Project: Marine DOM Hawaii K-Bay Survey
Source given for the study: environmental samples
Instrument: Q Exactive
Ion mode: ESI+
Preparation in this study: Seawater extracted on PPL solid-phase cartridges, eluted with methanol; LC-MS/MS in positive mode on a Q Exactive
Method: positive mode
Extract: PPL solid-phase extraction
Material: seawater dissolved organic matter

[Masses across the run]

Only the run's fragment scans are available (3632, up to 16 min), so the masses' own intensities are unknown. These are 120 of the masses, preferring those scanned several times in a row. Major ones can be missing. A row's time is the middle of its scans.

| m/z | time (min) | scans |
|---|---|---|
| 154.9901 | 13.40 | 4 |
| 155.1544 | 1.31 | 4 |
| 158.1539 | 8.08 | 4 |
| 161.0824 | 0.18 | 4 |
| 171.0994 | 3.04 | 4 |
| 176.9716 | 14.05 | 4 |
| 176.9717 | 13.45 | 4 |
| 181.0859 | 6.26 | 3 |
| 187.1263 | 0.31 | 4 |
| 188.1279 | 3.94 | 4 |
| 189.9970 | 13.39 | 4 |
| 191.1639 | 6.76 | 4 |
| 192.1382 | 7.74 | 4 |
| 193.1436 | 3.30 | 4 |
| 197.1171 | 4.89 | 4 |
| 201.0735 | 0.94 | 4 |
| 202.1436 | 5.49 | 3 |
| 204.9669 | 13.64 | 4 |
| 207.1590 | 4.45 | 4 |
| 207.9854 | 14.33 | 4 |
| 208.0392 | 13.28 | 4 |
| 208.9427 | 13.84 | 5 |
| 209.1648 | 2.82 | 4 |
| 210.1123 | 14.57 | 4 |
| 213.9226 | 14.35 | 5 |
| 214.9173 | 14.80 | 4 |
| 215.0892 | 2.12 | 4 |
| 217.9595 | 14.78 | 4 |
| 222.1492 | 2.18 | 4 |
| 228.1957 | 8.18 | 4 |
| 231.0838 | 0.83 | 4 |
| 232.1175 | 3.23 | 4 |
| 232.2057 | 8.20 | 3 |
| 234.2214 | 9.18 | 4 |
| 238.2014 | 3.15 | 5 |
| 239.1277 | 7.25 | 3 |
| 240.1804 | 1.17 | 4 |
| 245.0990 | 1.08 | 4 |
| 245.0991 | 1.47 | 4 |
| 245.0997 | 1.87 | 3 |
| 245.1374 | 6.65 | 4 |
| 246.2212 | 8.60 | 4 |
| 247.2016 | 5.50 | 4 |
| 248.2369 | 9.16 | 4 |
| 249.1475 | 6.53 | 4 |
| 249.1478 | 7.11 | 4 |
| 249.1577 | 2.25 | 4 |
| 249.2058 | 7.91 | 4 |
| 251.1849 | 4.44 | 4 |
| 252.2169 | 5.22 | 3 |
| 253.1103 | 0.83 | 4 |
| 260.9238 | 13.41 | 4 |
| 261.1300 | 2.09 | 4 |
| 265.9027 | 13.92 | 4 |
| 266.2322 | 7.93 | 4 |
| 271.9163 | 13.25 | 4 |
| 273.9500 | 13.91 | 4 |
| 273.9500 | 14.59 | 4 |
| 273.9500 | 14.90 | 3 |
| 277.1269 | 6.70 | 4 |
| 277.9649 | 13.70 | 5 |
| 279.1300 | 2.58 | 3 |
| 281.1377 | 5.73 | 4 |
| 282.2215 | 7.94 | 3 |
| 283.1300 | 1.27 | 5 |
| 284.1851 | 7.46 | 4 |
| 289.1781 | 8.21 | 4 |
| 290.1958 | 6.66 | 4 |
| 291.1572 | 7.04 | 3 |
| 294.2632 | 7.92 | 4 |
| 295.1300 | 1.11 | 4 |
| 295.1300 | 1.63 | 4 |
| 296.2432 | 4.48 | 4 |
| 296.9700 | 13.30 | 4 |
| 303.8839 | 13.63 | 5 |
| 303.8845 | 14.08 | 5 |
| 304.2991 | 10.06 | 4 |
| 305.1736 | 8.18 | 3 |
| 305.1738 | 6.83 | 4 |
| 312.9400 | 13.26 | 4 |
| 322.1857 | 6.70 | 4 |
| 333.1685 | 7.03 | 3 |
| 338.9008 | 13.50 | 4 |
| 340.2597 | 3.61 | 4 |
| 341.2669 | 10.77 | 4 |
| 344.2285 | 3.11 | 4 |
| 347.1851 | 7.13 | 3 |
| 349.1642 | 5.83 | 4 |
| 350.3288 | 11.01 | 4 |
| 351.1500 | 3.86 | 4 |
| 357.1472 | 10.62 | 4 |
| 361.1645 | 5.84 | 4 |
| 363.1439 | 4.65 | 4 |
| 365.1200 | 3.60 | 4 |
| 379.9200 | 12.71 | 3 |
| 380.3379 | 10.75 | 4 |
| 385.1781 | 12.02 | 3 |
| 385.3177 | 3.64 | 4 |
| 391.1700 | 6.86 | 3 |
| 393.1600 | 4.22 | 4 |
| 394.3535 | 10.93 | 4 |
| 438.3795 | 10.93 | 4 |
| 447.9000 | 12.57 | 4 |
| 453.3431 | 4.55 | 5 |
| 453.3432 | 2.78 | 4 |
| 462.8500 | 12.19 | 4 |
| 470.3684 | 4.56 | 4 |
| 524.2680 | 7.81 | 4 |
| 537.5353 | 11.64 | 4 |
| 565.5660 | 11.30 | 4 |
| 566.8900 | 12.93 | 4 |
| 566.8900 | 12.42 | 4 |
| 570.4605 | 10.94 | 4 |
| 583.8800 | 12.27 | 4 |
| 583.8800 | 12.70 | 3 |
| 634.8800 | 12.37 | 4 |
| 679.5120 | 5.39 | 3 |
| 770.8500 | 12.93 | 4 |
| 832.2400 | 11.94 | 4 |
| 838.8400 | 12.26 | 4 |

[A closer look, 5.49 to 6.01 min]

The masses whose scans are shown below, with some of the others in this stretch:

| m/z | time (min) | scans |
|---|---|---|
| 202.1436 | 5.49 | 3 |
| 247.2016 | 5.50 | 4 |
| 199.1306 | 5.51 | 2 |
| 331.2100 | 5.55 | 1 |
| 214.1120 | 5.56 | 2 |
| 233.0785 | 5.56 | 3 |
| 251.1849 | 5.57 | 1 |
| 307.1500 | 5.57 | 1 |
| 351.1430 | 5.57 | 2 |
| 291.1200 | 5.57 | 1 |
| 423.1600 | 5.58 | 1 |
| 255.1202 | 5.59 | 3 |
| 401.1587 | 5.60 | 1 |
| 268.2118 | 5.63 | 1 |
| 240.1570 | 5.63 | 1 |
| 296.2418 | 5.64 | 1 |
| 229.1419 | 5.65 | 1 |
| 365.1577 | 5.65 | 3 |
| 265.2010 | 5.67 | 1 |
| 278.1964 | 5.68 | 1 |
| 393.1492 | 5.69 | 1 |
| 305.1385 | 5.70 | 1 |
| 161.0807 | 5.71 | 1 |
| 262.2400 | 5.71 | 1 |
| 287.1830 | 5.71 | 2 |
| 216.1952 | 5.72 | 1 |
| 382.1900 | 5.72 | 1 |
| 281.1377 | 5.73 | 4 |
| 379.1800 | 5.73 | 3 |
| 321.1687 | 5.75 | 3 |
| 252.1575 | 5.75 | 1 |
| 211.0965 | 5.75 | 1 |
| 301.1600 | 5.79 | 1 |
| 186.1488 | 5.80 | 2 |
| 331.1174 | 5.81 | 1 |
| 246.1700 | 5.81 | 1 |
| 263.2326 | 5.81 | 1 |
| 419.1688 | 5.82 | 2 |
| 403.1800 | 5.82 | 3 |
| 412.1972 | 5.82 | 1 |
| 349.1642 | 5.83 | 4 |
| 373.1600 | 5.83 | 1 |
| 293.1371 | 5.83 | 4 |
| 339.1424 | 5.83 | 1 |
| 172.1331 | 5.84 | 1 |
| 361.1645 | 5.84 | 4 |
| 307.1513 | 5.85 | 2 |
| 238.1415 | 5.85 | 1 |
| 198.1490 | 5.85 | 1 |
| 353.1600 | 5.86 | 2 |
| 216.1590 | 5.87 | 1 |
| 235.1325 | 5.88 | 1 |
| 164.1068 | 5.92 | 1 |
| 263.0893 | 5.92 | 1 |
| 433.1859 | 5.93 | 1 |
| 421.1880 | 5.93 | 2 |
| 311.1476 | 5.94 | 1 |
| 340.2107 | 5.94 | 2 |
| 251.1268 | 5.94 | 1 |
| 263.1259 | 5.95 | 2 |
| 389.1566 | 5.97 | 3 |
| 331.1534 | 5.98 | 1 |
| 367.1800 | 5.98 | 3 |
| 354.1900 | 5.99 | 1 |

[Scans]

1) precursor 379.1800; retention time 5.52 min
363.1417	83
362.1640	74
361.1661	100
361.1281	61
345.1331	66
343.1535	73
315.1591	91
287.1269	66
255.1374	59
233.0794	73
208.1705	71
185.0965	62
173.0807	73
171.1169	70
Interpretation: Reads as calcium adduct ion (CaC16H34NO4Cl+).

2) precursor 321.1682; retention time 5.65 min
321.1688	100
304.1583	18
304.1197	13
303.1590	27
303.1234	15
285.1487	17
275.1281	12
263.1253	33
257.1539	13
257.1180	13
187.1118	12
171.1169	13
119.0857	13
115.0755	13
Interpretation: Best ion formula, uncertain: C18H25O5+.
Assigned peaks: 321.1688 C18H25O5+ precursor; 303.1590 C18H23O4+; 285.1487 C18H21O3+; 275.1281 C16H19O4+; 257.1539 C17H21O2+; 257.1180 C16H17O3+; 187.1118 C13H15O+; 171.1169 C13H15+; 119.0857 C9H11+; 115.0755 C6H11O2+

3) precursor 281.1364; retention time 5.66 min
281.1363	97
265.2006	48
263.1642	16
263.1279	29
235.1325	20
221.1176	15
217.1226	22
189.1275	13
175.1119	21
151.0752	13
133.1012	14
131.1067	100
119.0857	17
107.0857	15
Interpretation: Best ion formula, uncertain: C15H21O5+.
Assigned peaks: 281.1363 C15H21O5+ precursor; 263.1279 C15H19O4+; 235.1325 C14H19O3+; 221.1176 C13H17O3+; 217.1226 C14H17O2+; 189.1275 C13H17O+; 175.1119 C12H15O+; 151.0752 C9H11O2+; 133.1012 C10H13+; 131.1067 C7H15O2+; 119.0857 C9H11+; 107.0857 C8H11+

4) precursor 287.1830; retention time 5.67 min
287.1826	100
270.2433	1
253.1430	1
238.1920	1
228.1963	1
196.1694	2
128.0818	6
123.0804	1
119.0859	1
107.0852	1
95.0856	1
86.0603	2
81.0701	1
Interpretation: Composition C13H28NaO5+; not identified further. Another ion of the same compound would help confirm this.

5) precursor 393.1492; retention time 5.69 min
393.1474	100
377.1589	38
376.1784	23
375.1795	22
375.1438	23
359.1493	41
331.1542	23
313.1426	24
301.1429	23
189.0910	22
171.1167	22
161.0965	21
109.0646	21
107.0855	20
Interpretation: Reads as metal adduct ion.

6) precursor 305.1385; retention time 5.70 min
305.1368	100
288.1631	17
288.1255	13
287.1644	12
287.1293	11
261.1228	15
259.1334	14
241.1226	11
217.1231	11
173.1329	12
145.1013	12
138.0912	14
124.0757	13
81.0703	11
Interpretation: Composition C17H21O5+; not identified further.
Assigned peaks: 305.1368 C17H21O5+ precursor; 287.1293 C17H19O4+; 259.1334 C16H19O3+; 241.1226 C16H17O2+; 217.1231 C14H17O2+; 173.1329 C13H17+; 145.1013 C11H13+; 81.0703 C6H9+

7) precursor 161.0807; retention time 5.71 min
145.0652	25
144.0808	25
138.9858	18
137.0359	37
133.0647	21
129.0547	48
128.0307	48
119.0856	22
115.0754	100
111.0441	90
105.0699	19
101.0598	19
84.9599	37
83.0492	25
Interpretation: C7H13O4+; most likely C7H12O4 as [M+H]+. No structure assigned.
Assigned peaks: 129.0547 C6H9O3+; 115.0754 C6H11O2+; 111.0441 C6H7O2+; 101.0598 C5H9O2+; 83.0492 C5H7O+

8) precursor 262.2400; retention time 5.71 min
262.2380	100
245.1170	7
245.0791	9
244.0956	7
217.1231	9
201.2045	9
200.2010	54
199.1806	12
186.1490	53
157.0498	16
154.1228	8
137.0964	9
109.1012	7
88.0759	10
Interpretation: Best ion formula, uncertain: C14H32NO3+.

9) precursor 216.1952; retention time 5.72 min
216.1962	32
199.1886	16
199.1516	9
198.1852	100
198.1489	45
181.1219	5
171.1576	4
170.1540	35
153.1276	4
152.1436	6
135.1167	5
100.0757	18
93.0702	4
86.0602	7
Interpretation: C12H26NO2+; most likely C12H25NO2 as [M+H]+. No structure assigned.
Assigned peaks: 216.1962 C12H26NO2+ precursor; 198.1852 C12H24NO+; 170.1540 C10H20NO+; 152.1436 C10H18N+; 135.1167 C10H15+; 100.0757 C5H10NO+; 86.0602 C4H8NO+

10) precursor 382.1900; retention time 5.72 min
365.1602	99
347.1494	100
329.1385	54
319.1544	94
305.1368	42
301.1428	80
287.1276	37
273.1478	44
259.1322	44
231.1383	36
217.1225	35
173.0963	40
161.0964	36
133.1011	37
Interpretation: Reads as calcium adduct ion (CaC18H32NO5+).

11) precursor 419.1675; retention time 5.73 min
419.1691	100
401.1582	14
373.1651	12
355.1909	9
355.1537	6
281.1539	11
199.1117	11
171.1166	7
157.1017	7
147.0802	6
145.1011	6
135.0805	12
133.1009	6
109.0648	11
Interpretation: Best ion formula, uncertain: C22H27O8+. A better scan would help confirm this.
Assigned peaks: 419.1691 C22H27O8+ precursor; 401.1582 C22H25O7+; 373.1651 C21H25O6+; 355.1537 C21H23O5+; 281.1539 C19H21O2+; 199.1117 C14H15O+; 171.1166 C13H15+; 157.1017 C12H13+; 147.0802 C10H11O+; 145.1011 C11H13+; 135.0805 C9H11O+; 133.1009 C10H13+; 109.0648 C7H9O+

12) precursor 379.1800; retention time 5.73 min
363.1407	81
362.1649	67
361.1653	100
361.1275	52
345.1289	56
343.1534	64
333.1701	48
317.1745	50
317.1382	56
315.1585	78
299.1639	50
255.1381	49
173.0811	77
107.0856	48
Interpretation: Reads as calcium adduct ion (CaC16H34NO4Cl+).

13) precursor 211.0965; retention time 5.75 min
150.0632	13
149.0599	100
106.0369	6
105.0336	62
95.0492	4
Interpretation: Likely 2-(2-Hydroxyethoxy)ethyl benzoate, O=C(OCCOCCO)c1ccccc1 (C11H14O4, [M+H]+).
Possible structures for C11H14O4 [M+H]+ (probability): 2-(2-Hydroxyethoxy)ethyl benzoate, O=C(OCCOCCO)c1ccccc1 0.76; something else 0.24
Assigned peaks: 149.0599 C9H9O2+; 105.0336 C7H5O+ benzoyl

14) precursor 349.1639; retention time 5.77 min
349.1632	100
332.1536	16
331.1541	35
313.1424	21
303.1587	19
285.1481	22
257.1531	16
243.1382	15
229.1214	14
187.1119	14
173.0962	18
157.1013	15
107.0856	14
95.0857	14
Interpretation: Composition C19H25O6+; not identified further.
Assigned peaks: 349.1632 C19H25O6+ precursor; 331.1541 C19H23O5+; 313.1424 C19H21O4+; 303.1587 C18H23O4+; 285.1481 C18H21O3+; 257.1531 C17H21O2+; 243.1382 C16H19O2+; 229.1214 C15H17O2+; 187.1119 C13H15O+; 173.0962 C12H13O+; 157.1013 C12H13+; 107.0856 C8H11+; 95.0857 C7H11+

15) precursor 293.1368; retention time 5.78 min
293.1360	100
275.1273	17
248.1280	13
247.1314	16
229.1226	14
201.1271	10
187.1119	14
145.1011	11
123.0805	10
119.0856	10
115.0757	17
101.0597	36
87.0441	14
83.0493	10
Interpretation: Precursor loses H2O to 275.1273, CH2O2 to 247.1314, CH2O2 + H2O to 229.1226. Tentative formulas, best first: C16H21O5+, score 0.88. The first would be C16H20O5 as [M+H]+. Under C16H21O5+: peaks explained: 275.1273 C16H19O4+, 247.1314 C15H19O3+, 229.1226 C15H17O2+, 201.1271 C14H17O+, 187.1119 C13H15O+, 145.1011 C11H13+, 123.0805 C8H11O+, 119.0856 C9H11+, 115.0757 C6H11O2+, 101.0597 C5H9O2+, 87.0441 C4H7O2+, 83.0493 C5H7O+. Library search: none. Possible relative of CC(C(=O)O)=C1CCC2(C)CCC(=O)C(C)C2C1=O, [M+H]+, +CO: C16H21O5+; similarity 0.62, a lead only.

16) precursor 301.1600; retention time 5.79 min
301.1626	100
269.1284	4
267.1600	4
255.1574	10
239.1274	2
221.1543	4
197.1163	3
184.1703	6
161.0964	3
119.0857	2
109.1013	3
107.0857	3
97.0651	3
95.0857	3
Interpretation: Small ions: 119.0857 C9H11+, 109.1013 C8H13+, 107.0857 C8H11+, 95.0857 C7H11+. No confident formula. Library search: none.

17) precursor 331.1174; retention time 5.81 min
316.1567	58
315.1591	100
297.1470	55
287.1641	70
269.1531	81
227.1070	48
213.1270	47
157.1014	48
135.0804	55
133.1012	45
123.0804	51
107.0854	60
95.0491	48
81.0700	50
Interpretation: Best ion formula, uncertain: C18H19O6+.
Assigned peaks: 227.1070 C15H15O2+; 213.1270 C15H17O+; 157.1014 C12H13+; 135.0804 C9H11O+; 133.1012 C10H13+; 123.0804 C8H11O+; 107.0854 C8H11+; 95.0491 C6H7O+; 81.0700 C6H9+

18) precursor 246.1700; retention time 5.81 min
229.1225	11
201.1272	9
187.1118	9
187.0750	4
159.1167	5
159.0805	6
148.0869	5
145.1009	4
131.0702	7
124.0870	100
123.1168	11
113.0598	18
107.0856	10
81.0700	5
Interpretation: Best ion formula, uncertain: C12H24NO4+. A better scan would help confirm this.

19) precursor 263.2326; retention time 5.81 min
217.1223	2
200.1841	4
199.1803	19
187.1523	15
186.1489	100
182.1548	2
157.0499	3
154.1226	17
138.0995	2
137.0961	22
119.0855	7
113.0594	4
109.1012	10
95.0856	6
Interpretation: No confident formula. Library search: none.

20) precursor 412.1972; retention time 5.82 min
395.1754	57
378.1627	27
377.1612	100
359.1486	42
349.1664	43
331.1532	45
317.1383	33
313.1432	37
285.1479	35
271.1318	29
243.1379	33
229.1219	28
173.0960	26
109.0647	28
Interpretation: C20H30NO8+; most likely C20H26O8 as [M+NH4]+. No structure assigned. A better scan would help confirm this.
Assigned peaks: 377.1612 C20H25O7+; 359.1486 C20H23O6+; 349.1664 C19H25O6+; 331.1532 C19H23O5+; 317.1383 C18H21O5+; 313.1432 C19H21O4+; 285.1479 C18H21O3+; 271.1318 C17H19O3+; 243.1379 C16H19O2+; 229.1219 C15H17O2+; 173.0960 C12H13O+; 109.0647 C7H9O+

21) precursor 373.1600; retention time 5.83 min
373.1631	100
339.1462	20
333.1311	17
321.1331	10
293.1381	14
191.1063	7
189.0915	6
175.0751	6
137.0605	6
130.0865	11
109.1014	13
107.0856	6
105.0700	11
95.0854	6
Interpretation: Best ion formula, uncertain: C19H26NaO6+. A better scan would help confirm this.
Assigned peaks: 373.1631 C19H26NaO6+ precursor; 191.1063 C12H15O2+; 189.0915 C12H13O2+; 175.0751 C11H11O2+; 137.0605 C8H9O2+; 109.1014 C8H13+; 107.0856 C8H11+; 105.0700 C8H9+; 95.0854 C7H11+

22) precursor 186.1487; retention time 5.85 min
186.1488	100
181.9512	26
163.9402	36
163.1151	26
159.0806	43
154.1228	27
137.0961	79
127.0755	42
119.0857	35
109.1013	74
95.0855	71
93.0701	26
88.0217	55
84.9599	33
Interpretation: C10H20NO2+; most likely C10H19NO2 as [M+H]+. No structure assigned.
Possible structures for C10H19NO2 [M+H]+ (probability): methyl 2-[1-(aminomethyl)cyclohexyl]acetate, COC(=O)CC1(CN)CCCCC1 0.47; something else 0.53
Assigned peaks: 186.1488 C10H20NO2+ precursor; 154.1228 C9H16NO+; 137.0961 C9H13O+; 127.0755 C7H11O2+; 119.0857 C9H11+; 109.1013 C8H13+; 95.0855 C7H11+; 93.0701 C7H9+

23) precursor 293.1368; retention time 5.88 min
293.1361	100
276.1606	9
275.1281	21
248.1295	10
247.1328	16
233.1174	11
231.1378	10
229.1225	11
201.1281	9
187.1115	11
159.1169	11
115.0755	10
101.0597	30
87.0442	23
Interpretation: Best ion formula, uncertain: C16H21O5+.
Assigned peaks: 293.1361 C16H21O5+ precursor; 275.1281 C16H19O4+; 247.1328 C15H19O3+; 233.1174 C14H17O3+; 231.1378 C15H19O2+; 229.1225 C15H17O2+; 201.1281 C14H17O+; 187.1115 C13H15O+; 159.1169 C12H15+; 115.0755 C6H11O2+; 101.0597 C5H9O2+; 87.0442 C4H7O2+

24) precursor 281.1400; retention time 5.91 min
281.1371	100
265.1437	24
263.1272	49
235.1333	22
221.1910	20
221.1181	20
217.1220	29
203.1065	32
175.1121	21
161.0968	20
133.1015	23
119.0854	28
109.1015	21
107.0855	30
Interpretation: Best ion formula, uncertain: C15H21O5+.
Possible structures for C15H20O5 [M+H]+ (probability): C=C1C(=O)OC2C1CCC(C)C1(CCC(=O)O1)C2(C)O 0.18; something else 0.82
Assigned peaks: 281.1371 C15H21O5+ precursor; 263.1272 C15H19O4+; 235.1333 C14H19O3+; 221.1181 C13H17O3+; 217.1220 C14H17O2+; 203.1065 C13H15O2+; 175.1121 C12H15O+; 161.0968 C11H13O+; 133.1015 C10H13+; 119.0854 C9H11+; 109.1015 C8H13+; 107.0855 C8H11+

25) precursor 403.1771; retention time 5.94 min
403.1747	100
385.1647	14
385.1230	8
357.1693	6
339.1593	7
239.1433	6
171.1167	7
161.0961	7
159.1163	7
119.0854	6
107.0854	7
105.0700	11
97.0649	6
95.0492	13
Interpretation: Best ion formula, uncertain: C22H27O7+. A better scan would help confirm this.
Assigned peaks: 403.1747 C22H27O7+ precursor; 385.1647 C22H25O6+; 357.1693 C21H25O5+; 339.1593 C21H23O4+; 239.1433 C17H19O+; 171.1167 C13H15+; 161.0961 C11H13O+; 159.1163 C12H15+; 119.0854 C9H11+; 107.0854 C8H11+; 105.0700 C8H9+; 97.0649 C6H9O+; 95.0492 C6H7O+

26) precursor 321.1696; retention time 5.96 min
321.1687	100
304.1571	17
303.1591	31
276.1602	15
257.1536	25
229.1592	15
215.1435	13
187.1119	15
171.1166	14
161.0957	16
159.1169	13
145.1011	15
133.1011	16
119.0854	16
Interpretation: C18H25O5+; most likely C18H24O5 as [M+H]+. No structure assigned.
Assigned peaks: 321.1687 C18H25O5+ precursor; 303.1591 C18H23O4+; 257.1536 C17H21O2+; 229.1592 C16H21O+; 215.1435 C15H19O+; 187.1119 C13H15O+; 171.1166 C13H15+; 161.0957 C11H13O+; 159.1169 C12H15+; 145.1011 C11H13+; 133.1011 C10H13+; 119.0854 C9H11+

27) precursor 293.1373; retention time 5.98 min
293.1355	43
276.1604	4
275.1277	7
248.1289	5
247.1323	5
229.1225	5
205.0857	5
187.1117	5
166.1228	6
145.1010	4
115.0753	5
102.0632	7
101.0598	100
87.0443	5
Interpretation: Best ion formula, uncertain: C16H21O5+. A better scan would help confirm this.
Assigned peaks: 293.1355 C16H21O5+ precursor; 275.1277 C16H19O4+; 247.1323 C15H19O3+; 229.1225 C15H17O2+; 205.0857 C12H13O3+; 187.1117 C13H15O+; 145.1010 C11H13+; 115.0753 C6H11O2+; 101.0598 C5H9O2+; 87.0443 C4H7O2+

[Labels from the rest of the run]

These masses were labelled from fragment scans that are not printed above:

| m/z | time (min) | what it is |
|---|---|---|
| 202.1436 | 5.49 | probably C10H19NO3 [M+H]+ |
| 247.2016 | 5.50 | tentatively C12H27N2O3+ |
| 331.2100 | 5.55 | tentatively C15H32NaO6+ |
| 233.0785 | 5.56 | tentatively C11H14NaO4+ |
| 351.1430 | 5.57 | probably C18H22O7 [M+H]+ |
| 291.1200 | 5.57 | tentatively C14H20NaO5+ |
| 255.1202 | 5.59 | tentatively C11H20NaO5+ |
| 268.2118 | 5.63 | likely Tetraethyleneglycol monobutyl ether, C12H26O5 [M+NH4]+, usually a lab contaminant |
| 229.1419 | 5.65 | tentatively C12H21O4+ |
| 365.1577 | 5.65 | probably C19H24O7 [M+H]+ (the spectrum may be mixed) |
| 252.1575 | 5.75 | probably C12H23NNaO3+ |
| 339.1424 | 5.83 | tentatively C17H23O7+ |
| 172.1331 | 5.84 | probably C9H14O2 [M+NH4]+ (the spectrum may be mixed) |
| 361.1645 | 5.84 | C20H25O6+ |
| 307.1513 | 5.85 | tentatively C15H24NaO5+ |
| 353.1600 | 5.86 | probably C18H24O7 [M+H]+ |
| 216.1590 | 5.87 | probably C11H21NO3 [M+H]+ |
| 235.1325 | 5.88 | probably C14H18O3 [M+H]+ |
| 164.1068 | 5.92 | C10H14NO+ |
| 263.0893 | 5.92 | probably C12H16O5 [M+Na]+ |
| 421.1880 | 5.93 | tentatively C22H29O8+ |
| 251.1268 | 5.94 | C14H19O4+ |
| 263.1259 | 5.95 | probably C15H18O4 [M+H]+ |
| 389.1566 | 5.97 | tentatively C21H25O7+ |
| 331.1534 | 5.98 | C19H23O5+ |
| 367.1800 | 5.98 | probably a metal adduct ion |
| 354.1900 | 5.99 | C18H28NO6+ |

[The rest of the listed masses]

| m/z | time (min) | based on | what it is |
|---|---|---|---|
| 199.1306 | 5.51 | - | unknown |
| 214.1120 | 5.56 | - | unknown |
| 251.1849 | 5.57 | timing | probably [M+H]+ of the molecule that gives 268.2118 (likely Tetraethyleneglycol monobutyl ether), usually a lab contaminant |
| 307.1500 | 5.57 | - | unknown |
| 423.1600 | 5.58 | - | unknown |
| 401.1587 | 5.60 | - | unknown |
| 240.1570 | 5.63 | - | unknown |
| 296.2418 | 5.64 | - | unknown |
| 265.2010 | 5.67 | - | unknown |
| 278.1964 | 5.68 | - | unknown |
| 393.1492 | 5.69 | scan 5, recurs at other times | probably a metal adduct ion (perhaps background, or a peak's tail) |
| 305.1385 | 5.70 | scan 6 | C17H21O5+ |
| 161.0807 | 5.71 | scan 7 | probably C7H12O4 [M+H]+ |
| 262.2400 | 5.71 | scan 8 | tentatively C14H32NO3+ |
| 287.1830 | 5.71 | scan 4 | probably C13H28NaO5+ |
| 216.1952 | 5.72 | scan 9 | probably C12H25NO2 [M+H]+ |
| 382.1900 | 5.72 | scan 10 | probably a calcium adduct ion |
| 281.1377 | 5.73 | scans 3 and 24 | tentatively C15H21O5+ |
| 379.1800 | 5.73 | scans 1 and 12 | probably a calcium adduct ion |
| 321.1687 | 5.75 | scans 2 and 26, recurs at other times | probably C18H24O5 [M+H]+ (perhaps background, or a peak's tail) |
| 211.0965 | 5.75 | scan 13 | likely 2-(2-Hydroxyethoxy)ethyl benzoate, C11H14O4 [M+H]+, usually a lab contaminant |
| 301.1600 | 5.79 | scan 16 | unknown |
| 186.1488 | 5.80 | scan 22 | probably C10H19NO2 [M+H]+ |
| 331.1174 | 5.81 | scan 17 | tentatively C18H19O6+ |
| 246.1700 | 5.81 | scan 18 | tentatively C12H24NO4+ |
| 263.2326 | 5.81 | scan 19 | unknown |
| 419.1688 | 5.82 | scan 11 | tentatively C22H27O8+ |
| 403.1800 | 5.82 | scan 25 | tentatively C22H27O7+ |
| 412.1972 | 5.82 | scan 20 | probably C20H26O8 [M+NH4]+ |
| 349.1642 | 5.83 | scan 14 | C19H25O6+ |
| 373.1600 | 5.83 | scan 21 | tentatively C19H26NaO6+ |
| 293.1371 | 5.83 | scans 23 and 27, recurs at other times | tentatively C16H21O5+ (perhaps background, or a peak's tail) |
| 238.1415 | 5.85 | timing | probably [M+Na]+ of the molecule that gives 216.1590 (C11H21NO3) |
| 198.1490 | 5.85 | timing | probably [M+H-H2O]+ of the molecule that gives 216.1590 (C11H21NO3) |
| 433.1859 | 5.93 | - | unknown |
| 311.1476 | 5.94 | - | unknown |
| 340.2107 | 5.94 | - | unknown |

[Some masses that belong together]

- At 5.63 min, 2 masses probably come from one molecule, likely Tetraethyleneglycol monobutyl ether (C12H26O5), usually a lab contaminant: 268.2118 [M+NH4]+ and 251.1849 [M+H]+.
- At 5.87 min, 3 masses probably come from one molecule, C11H21NO3: 216.1590 [M+H]+, 238.1415 [M+Na]+ and 198.1490 [M+H-H2O]+.